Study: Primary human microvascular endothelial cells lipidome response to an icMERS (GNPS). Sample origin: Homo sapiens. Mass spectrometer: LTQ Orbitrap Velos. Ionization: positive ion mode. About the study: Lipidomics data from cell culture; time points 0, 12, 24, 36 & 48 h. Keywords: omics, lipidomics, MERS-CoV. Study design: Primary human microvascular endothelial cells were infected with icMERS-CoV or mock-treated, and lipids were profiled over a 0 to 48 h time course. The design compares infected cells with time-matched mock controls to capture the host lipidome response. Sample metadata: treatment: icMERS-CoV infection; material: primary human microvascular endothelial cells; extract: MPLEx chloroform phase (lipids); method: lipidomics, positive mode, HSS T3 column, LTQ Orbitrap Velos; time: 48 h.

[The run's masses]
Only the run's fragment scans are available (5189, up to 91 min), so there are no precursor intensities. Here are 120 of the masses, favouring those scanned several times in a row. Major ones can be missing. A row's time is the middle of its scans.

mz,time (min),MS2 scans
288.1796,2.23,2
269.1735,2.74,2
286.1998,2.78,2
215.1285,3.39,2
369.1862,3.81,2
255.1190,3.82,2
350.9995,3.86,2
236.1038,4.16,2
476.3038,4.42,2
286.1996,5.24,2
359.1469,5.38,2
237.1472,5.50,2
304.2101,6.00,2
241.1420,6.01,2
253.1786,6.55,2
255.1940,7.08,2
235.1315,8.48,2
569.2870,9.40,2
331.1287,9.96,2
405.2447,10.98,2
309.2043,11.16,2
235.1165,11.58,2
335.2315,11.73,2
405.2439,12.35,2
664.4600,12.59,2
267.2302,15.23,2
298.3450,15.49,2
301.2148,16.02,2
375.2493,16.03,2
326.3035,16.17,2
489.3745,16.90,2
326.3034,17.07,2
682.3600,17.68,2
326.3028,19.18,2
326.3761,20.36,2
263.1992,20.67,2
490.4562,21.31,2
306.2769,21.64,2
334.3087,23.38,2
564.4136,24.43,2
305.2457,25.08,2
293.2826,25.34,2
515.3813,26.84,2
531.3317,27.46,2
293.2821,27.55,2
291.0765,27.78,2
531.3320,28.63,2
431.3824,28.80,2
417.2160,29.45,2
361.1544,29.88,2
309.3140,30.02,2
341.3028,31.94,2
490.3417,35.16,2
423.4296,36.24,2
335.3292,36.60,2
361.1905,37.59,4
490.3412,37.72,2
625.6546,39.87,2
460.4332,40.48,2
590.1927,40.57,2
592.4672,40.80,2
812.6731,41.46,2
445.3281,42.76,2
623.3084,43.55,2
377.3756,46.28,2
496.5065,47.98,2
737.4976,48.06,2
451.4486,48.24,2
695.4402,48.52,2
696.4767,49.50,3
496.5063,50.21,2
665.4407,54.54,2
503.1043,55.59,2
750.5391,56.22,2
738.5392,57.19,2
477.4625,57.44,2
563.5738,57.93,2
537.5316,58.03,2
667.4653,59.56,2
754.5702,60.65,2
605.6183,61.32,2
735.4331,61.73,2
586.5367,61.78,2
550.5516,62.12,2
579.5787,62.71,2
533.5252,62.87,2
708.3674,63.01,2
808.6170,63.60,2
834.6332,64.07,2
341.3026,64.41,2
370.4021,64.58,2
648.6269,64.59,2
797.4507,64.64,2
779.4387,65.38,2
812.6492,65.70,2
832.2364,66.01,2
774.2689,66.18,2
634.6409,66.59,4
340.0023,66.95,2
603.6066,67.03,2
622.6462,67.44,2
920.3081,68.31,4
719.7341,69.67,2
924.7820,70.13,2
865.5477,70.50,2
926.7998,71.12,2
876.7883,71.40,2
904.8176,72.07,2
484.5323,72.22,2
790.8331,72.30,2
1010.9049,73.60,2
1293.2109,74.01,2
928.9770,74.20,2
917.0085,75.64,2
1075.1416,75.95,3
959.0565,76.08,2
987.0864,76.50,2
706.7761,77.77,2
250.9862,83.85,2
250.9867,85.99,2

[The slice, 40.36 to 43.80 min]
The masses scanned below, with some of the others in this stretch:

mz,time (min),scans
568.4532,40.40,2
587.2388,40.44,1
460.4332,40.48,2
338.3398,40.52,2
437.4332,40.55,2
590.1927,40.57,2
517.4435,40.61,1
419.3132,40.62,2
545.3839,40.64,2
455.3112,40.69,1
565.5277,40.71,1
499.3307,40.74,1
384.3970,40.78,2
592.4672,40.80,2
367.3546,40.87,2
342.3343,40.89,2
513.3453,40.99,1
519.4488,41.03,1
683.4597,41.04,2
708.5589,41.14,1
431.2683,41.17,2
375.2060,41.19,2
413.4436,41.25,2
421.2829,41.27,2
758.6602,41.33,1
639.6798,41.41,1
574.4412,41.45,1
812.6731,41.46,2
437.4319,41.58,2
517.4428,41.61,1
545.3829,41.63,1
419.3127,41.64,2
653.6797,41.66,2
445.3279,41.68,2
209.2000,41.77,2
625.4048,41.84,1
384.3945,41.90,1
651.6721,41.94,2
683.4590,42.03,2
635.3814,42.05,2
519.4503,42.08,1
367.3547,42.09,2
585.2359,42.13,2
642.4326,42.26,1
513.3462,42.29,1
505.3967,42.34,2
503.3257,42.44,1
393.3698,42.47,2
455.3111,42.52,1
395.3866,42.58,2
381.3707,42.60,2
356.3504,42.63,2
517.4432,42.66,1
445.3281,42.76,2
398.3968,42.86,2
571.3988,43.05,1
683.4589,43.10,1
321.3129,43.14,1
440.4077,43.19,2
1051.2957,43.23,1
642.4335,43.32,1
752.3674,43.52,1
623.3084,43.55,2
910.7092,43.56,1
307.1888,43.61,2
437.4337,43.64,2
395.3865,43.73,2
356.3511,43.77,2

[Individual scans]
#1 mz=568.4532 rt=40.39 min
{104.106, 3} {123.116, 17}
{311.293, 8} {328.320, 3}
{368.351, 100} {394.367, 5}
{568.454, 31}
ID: Peaks explained: 368.351 C23H46NO2+, 123.116 C9H15+. Tentative composition C33H62NO6+.

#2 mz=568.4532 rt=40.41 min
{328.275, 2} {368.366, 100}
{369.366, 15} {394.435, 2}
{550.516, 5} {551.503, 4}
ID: Tentative composition C33H62NO6+. A better scan would help confirm this.

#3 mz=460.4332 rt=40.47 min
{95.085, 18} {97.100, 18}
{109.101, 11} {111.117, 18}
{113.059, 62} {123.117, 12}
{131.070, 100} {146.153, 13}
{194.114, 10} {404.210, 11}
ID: Candidate ion formulas, none certain: C27H58NO4+, score 0.68. If C27H58NO4+: assigned ions: 131.070 C6H11O3+, 113.059 C6H9O2+. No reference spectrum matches.

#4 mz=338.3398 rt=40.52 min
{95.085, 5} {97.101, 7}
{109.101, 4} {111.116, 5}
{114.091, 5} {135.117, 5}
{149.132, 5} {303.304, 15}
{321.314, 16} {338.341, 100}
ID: Assigned product ions: 321.314 C22H41O+, 303.304 C22H39+, 135.117 C10H15+, 114.091 C6H12NO+, 111.116 C8H15+, 97.101 C7H13+. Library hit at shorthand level: FA 22:1 amide | C22H43NO | [M+H]+. The chain is known only by its carbons and double bonds.

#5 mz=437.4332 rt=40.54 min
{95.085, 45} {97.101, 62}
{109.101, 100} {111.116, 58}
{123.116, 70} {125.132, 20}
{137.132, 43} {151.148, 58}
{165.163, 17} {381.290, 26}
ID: Likely formula C29H56O2 ([M+H]+, ion C29H57O2+).

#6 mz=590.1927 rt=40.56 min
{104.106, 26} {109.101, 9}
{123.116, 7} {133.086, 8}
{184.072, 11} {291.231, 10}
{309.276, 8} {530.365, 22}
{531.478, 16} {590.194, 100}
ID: Small ions: 123.116 C9H15+, 109.101 C8H13+, 104.106 C5H14NO+. Possible markers: 104.106 (choline). Formula: undetermined. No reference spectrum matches.

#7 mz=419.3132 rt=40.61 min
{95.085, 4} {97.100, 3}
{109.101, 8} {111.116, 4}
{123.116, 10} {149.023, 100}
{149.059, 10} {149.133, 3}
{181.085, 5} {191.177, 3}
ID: Assigned ions: 149.059 C9H9O2+, 149.023 C8H5O3+, 123.116 C9H15+. Likely formula C26H42O4 ([M+H]+, ion C26H43O4+).
Candidates for C26H42O4 [M+H]+, with the chance of each:
24% Diisononyl phthalate, CC(C)CCCCCCOC(=O)c1ccccc1C(=O)OCCCCCCC(C)C
7% 2-(16-methylheptadecoxycarbonyl)benzoic acid, CC(C)CCCCCCCCCCCCCCCOC(=O)c1ccccc1C(=O)O
6% 2-octadecoxycarbonylbenzoic acid, CCCCCCCCCCCCCCCCCCOC(=O)c1ccccc1C(=O)O
4% Octyl decyl phthalate, CCCCCCCCCCOC(=O)c1ccccc1C(=O)OCCCCCCCC
3% bis(2,3-dimethylheptan-2-yl) benzene-1,2-dicarboxylate, CCCCC(C)C(C)(C)OC(=O)c1ccccc1C(=O)OC(C)(C)C(C)CCCC
56% something else

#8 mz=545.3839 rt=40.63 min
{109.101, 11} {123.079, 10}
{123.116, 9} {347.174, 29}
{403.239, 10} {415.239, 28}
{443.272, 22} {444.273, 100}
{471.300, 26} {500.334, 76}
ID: Small ions: 123.116 C9H15+, 109.101 C8H13+. Formula: undetermined. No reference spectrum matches.

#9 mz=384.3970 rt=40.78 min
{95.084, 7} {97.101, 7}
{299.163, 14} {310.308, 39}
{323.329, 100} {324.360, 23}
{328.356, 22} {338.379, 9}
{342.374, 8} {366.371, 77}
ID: Small ions: 97.101 C7H13+, 95.084 C7H11+. Formula: undetermined. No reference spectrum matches.

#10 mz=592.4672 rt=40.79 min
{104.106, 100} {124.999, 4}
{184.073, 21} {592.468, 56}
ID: Fragment formulas: 184.073 C5H15NO4P+, 104.106 C5H14NO+. [M+H]+ of LPC O-24:1, C32H66NO6P.

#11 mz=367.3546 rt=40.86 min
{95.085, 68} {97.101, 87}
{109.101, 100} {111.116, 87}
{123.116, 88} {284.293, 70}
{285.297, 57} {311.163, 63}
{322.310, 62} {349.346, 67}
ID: Peaks explained: 123.116 C9H15+, 111.116 C8H15+, 109.101 C8H13+. Likely formula C24H46O2 ([M+H]+, ion C24H47O2+).

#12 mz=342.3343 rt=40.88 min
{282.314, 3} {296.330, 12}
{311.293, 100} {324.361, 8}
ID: Assigned ions: 311.293 C20H39O2+, 296.330 C20H42N+. Ion formula C21H44NO2+; adduct and structure open.

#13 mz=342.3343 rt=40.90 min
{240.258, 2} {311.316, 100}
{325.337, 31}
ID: Ion formula C21H44NO2+; adduct and structure open.

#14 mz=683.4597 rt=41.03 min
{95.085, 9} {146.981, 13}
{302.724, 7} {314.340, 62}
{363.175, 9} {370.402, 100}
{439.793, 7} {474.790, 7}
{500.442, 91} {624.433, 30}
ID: Tentative composition C40H63N2O7+. Another ion of the same compound would help confirm this.

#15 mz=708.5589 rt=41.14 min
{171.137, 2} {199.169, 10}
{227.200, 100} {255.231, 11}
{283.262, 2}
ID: Assigned product ions: 255.231 C16H31O2+, 227.200 C14H27O2+, 199.169 C12H23O2+. Likely formula C38H74O10 ([M+NH4]+, ion C38H78NO10+). Class: Glycerolipids.
Candidates for C38H74O10 [M+NH4]+, with the chance of each:
48% CCCCCCCCCCCC(=O)OCCOCCOCCOCCOCCOCCOCCOC(=O)CCCCCCCCCCC
52% something else

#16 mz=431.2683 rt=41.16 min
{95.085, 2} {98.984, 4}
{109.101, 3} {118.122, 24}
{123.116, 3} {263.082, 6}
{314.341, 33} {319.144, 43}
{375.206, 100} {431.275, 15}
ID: Neutral losses: C4H8 to 375.206. Small ions: 118.122 C6H16NO+. Formula: undetermined. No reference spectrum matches.

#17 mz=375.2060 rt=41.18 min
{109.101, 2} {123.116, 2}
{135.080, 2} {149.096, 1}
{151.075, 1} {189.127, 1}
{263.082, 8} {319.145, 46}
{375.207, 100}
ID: Neutral losses: C4H8 to 319.145. Candidate ion formulas, none certain: C21H28FN2O3+, score 0.51. Top candidate: [M+H]+ of C21H27FN2O3. If C21H28FN2O3+: fragment formulas: 319.145 C17H20FN2O3+, 263.082 C13H12FN2O3+. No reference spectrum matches.

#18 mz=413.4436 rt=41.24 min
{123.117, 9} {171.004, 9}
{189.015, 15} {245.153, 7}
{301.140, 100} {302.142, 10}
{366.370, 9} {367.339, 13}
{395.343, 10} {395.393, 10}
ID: Small ions: 123.117 C9H15+. Formula: undetermined. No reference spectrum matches.

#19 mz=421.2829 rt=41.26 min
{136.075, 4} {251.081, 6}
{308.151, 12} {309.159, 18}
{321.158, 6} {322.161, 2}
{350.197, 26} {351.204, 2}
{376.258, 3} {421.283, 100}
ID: Assigned product ions: 321.158 C20H21N2O2+, 309.159 C19H21N2O2+, 251.081 C15H11N2O2+, 136.075 C8H10NO+. Likely formula C27H36N2O2 ([M+H]+, ion C27H37N2O2+).
Candidates for C27H36N2O2 [M+H]+, with the chance of each:
14% CCCCCCCCNc1ccc(NCCCCC)c2c1C(=O)c1ccccc1C2=O (in silico)
6% 1-(2-ethylhexylamino)-4-(pentylamino)anthracene-9,10-dione, CCCCCNc1ccc(NCC(CC)CCCC)c2c1C(=O)c1ccccc1C2=O
4% CCCCC(CC)CNc1ccc(NCCC(C)C)c2c1C(=O)c1ccccc1C2=O
76% something else

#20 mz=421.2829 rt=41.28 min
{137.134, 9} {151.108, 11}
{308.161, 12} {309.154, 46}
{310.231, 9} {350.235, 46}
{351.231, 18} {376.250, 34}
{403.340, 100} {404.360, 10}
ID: Ion formula C27H37N2O2+; adduct and structure open. A better scan would help confirm this.

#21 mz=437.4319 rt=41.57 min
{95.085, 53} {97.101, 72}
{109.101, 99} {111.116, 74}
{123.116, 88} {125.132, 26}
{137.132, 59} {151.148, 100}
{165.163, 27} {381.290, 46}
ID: Assigned product ions: 151.148 C11H19+, 137.132 C10H17+, 123.116 C9H15+, 111.116 C8H15+, 109.101 C8H13+, 97.101 C7H13+. Likely formula C29H56O2 ([M+H]+, ion C29H57O2+).

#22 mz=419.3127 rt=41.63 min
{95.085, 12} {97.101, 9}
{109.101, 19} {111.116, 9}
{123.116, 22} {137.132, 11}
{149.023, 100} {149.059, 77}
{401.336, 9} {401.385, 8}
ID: Likely formula C26H42O4 ([M+H]+, ion C26H43O4+).
Candidates for C26H42O4 [M+H]+, with the chance of each:
24% Diisononyl phthalate, CC(C)CCCCCCOC(=O)c1ccccc1C(=O)OCCCCCCC(C)C
7% 2-(16-methylheptadecoxycarbonyl)benzoic acid, CC(C)CCCCCCCCCCCCCCCOC(=O)c1ccccc1C(=O)O
6% 2-octadecoxycarbonylbenzoic acid, CCCCCCCCCCCCCCCCCCOC(=O)c1ccccc1C(=O)O
4% Octyl decyl phthalate, CCCCCCCCCCOC(=O)c1ccccc1C(=O)OCCCCCCCC
3% bis(2,3-dimethylheptan-2-yl) benzene-1,2-dicarboxylate, CCCCC(C)C(C)(C)OC(=O)c1ccccc1C(=O)OC(C)(C)C(C)CCCC
56% something else

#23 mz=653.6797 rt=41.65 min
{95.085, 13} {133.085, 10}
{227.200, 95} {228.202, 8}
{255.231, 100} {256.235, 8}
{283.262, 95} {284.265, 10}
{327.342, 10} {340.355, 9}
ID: Small ions: 133.085 C6H13O3+, 95.085 C7H11+. Candidate ion formulas, none certain: C43H89O3+, score 0.38. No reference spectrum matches.

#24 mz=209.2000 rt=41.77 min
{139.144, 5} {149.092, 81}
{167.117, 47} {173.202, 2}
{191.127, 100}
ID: Ion formula C13H25N2+; adduct and structure open. A better scan would help confirm this. Some main peaks are unassigned, so the spectrum may be mixed.

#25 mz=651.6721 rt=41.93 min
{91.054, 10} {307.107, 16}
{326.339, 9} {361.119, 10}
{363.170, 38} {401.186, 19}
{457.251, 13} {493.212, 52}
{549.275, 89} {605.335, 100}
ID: Tentative composition C42H87N2O2+. A better scan would help confirm this. Some main peaks are unassigned, so the spectrum may be mixed.

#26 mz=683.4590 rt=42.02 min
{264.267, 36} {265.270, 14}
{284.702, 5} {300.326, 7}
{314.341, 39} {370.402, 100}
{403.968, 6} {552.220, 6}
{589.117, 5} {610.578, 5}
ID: Tentative composition C40H63N2O7+. Another ion of the same compound would help confirm this.

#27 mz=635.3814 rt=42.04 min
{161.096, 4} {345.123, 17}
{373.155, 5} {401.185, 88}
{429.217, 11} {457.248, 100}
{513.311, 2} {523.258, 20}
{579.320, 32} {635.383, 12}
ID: Neutral losses: C4H8 to 579.320. Candidate ion formulas, none certain: C39H56O5P+, score 0.40. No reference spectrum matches.

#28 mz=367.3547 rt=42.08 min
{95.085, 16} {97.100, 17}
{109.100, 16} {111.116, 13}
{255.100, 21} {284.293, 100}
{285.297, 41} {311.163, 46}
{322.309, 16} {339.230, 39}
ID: Assigned ions: 109.100 C8H13+, 97.100 C7H13+, 95.085 C7H11+. Likely formula C24H46O2 ([M+H]+, ion C24H47O2+).

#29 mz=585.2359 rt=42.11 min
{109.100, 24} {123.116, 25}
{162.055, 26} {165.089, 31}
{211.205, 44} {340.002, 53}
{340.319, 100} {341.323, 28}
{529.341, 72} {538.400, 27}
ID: Small ions: 123.116 C9H15+, 109.100 C8H13+. Formula: undetermined. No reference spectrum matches.

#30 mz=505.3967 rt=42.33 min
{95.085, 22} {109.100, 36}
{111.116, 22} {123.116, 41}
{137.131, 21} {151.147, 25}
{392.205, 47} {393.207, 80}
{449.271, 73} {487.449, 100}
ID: Small ions: 151.147 C11H19+, 123.116 C9H15+, 111.116 C8H15+, 109.100 C8H13+, 95.085 C7H11+. Formula: undetermined. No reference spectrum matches.

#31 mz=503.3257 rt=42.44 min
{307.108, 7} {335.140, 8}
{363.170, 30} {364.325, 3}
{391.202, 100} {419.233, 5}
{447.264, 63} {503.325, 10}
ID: Likely formula C30H47O4P ([M+H]+, ion C30H48O4P+).

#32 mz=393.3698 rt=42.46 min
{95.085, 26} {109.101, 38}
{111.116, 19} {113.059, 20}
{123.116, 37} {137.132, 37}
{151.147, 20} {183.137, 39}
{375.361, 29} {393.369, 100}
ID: Fragments: 375.361 C26H47O+, 183.137 C11H19O2+, 137.132 C10H17+, 123.116 C9H15+, 109.101 C8H13+, 95.085 C7H11+. Tentative composition C26H49O2+.

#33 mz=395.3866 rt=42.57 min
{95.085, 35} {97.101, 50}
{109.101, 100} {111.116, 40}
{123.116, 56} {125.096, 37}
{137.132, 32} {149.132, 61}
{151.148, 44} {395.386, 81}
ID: Fragment formulas: 149.132 C11H17+, 123.116 C9H15+, 109.101 C8H13+, 97.101 C7H13+. Likely formula C26H50O2 ([M+H]+, ion C26H51O2+).

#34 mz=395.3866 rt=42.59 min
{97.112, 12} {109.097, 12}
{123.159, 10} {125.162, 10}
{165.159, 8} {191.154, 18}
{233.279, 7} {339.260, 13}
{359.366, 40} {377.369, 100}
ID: Neutral losses: 2 H2O to 359.366. Ion formula C26H51O2+; adduct and structure open. A better scan would help confirm this. Some main peaks are unassigned, so the spectrum may be mixed.

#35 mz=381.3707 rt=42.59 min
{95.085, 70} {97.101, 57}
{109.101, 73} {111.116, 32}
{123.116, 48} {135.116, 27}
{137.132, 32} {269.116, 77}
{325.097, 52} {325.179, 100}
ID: Tentative composition C25H49O2+. A better scan would help confirm this.

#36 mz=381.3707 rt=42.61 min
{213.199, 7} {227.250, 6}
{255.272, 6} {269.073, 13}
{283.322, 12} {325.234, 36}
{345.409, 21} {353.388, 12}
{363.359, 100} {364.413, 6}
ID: Tentative composition C25H49O2+.

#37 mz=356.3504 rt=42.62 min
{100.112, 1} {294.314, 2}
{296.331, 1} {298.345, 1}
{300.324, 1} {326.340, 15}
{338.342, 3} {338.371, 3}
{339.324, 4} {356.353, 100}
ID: Assigned product ions: 339.324 C22H43O2+, 326.340 C21H44NO+, 294.314 C20H40N+. Likely formula C22H45NO2 ([M+H]+, ion C22H46NO2+).

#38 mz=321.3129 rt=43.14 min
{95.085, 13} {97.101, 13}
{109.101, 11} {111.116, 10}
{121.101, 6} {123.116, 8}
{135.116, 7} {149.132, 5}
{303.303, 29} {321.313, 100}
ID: Assigned ions: 303.303 C22H39+, 109.101 C8H13+, 97.101 C7H13+, 95.085 C7H11+. Ion formula C22H41O+; adduct and structure open.

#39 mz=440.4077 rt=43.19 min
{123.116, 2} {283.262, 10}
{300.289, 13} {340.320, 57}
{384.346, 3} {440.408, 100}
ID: Peaks explained: 384.346 C23H46NO3+, 340.320 C21H42NO2+, 300.289 C18H38NO2+, 283.262 C18H35O2+. Likely formula C27H53NO3 ([M+H]+, ion C27H54NO3+).
Candidates for C27H53NO3 [M+H]+, with the chance of each:
20% CCCCCCCCCCCCCCCC(=O)OCCN1C(C)(C)CC(O)CC1(C)C (in silico)
80% something else

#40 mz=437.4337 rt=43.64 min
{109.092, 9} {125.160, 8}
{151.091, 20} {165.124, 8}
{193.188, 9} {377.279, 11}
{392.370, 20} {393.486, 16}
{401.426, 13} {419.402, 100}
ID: Ion formula C29H57O2+; adduct and structure open. A better scan would help confirm this. Some main peaks are unassigned, so the spectrum may be mixed.

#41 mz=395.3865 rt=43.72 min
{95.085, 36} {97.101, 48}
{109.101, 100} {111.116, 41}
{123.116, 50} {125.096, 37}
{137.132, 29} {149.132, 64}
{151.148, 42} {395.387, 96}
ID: Assigned ions: 149.132 C11H17+, 123.116 C9H15+, 109.101 C8H13+, 97.101 C7H13+. Likely formula C26H50O2 ([M+H]+, ion C26H51O2+).

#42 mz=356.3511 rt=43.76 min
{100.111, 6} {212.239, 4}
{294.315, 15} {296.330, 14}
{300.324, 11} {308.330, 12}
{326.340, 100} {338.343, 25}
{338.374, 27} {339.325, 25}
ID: Fragments: 339.325 C22H43O2+, 326.340 C21H44NO+. Likely formula C22H45NO2 ([M+H]+, ion C22H46NO2+).

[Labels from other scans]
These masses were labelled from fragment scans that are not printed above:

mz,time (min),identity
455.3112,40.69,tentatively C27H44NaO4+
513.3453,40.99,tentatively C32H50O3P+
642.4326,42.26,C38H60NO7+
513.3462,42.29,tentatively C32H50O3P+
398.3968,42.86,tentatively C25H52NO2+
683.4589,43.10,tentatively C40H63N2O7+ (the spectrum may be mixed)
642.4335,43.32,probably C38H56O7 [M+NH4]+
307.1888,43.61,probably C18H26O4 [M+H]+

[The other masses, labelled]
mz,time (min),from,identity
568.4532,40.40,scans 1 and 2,tentatively C33H62NO6+
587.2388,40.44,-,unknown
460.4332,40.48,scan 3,unknown
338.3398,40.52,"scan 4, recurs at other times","putatively FA 22:1 amide, C22H43NO [M+H]+, usually a lab contaminant (perhaps background, or a peak's tail)"
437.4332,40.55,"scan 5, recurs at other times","probably C29H56O2 [M+H]+ (perhaps background, or a peak's tail)"
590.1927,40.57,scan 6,unknown
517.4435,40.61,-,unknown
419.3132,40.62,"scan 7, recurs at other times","probably C26H42O4 [M+H]+ (perhaps background, or a peak's tail)"
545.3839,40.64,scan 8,unknown
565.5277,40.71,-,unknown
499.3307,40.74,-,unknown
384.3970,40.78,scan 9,unknown
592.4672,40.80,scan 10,"LPC O-24:1, C32H66NO6P [M+H]+"
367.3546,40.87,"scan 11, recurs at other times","probably C24H46O2 [M+H]+ (perhaps background, or a peak's tail)"
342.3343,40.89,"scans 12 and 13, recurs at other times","C21H44NO2+ (perhaps background, or a peak's tail)"
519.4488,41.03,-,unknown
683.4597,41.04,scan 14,tentatively C40H63N2O7+
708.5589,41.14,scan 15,probably C38H74O10 [M+NH4]+
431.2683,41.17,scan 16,unknown
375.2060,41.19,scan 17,unknown
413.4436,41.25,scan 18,unknown
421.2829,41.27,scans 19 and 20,probably C27H36N2O2 [M+H]+
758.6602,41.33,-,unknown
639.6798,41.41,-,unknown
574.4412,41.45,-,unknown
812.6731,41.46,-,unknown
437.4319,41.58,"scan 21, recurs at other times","probably C29H56O2 [M+H]+ (perhaps background, or a peak's tail)"
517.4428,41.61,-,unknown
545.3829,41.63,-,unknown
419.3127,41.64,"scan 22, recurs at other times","probably C26H42O4 [M+H]+ (perhaps background, or a peak's tail)"
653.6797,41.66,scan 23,unknown
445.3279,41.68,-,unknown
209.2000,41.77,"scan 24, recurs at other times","probably C13H25N2+ (the spectrum may be mixed) (perhaps background, or a peak's tail)"
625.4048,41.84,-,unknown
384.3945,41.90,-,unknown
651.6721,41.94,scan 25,tentatively C42H87N2O2+ (the spectrum may be mixed)
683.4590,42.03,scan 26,tentatively C40H63N2O7+
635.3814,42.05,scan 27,unknown
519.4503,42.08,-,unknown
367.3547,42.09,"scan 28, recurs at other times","probably C24H46O2 [M+H]+ (perhaps background, or a peak's tail)"
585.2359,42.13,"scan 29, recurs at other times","unknown (perhaps background, or a peak's tail)"
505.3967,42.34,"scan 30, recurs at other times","unknown (perhaps background, or a peak's tail)"
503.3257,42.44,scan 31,probably C30H47O4P [M+H]+
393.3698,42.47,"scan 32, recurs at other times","tentatively C26H49O2+ (perhaps background, or a peak's tail)"
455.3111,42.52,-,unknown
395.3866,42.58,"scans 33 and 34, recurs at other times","probably C26H50O2 [M+H]+ (perhaps background, or a peak's tail)"
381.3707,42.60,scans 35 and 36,tentatively C25H49O2+
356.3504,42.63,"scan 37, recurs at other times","probably C22H45NO2 [M+H]+ (perhaps background, or a peak's tail)"
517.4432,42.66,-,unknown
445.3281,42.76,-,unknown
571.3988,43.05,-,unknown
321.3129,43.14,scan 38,C22H41O+
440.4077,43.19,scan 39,probably C27H53NO3 [M+H]+
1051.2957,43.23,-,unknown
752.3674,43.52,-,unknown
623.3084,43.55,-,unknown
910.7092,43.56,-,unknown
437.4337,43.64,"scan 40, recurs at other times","probably C29H57O2+ (the spectrum may be mixed) (perhaps background, or a peak's tail)"
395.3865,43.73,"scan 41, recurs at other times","probably C26H50O2 [M+H]+ (perhaps background, or a peak's tail)"
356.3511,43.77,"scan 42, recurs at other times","probably C22H45NO2 [M+H]+ (perhaps background, or a peak's tail)"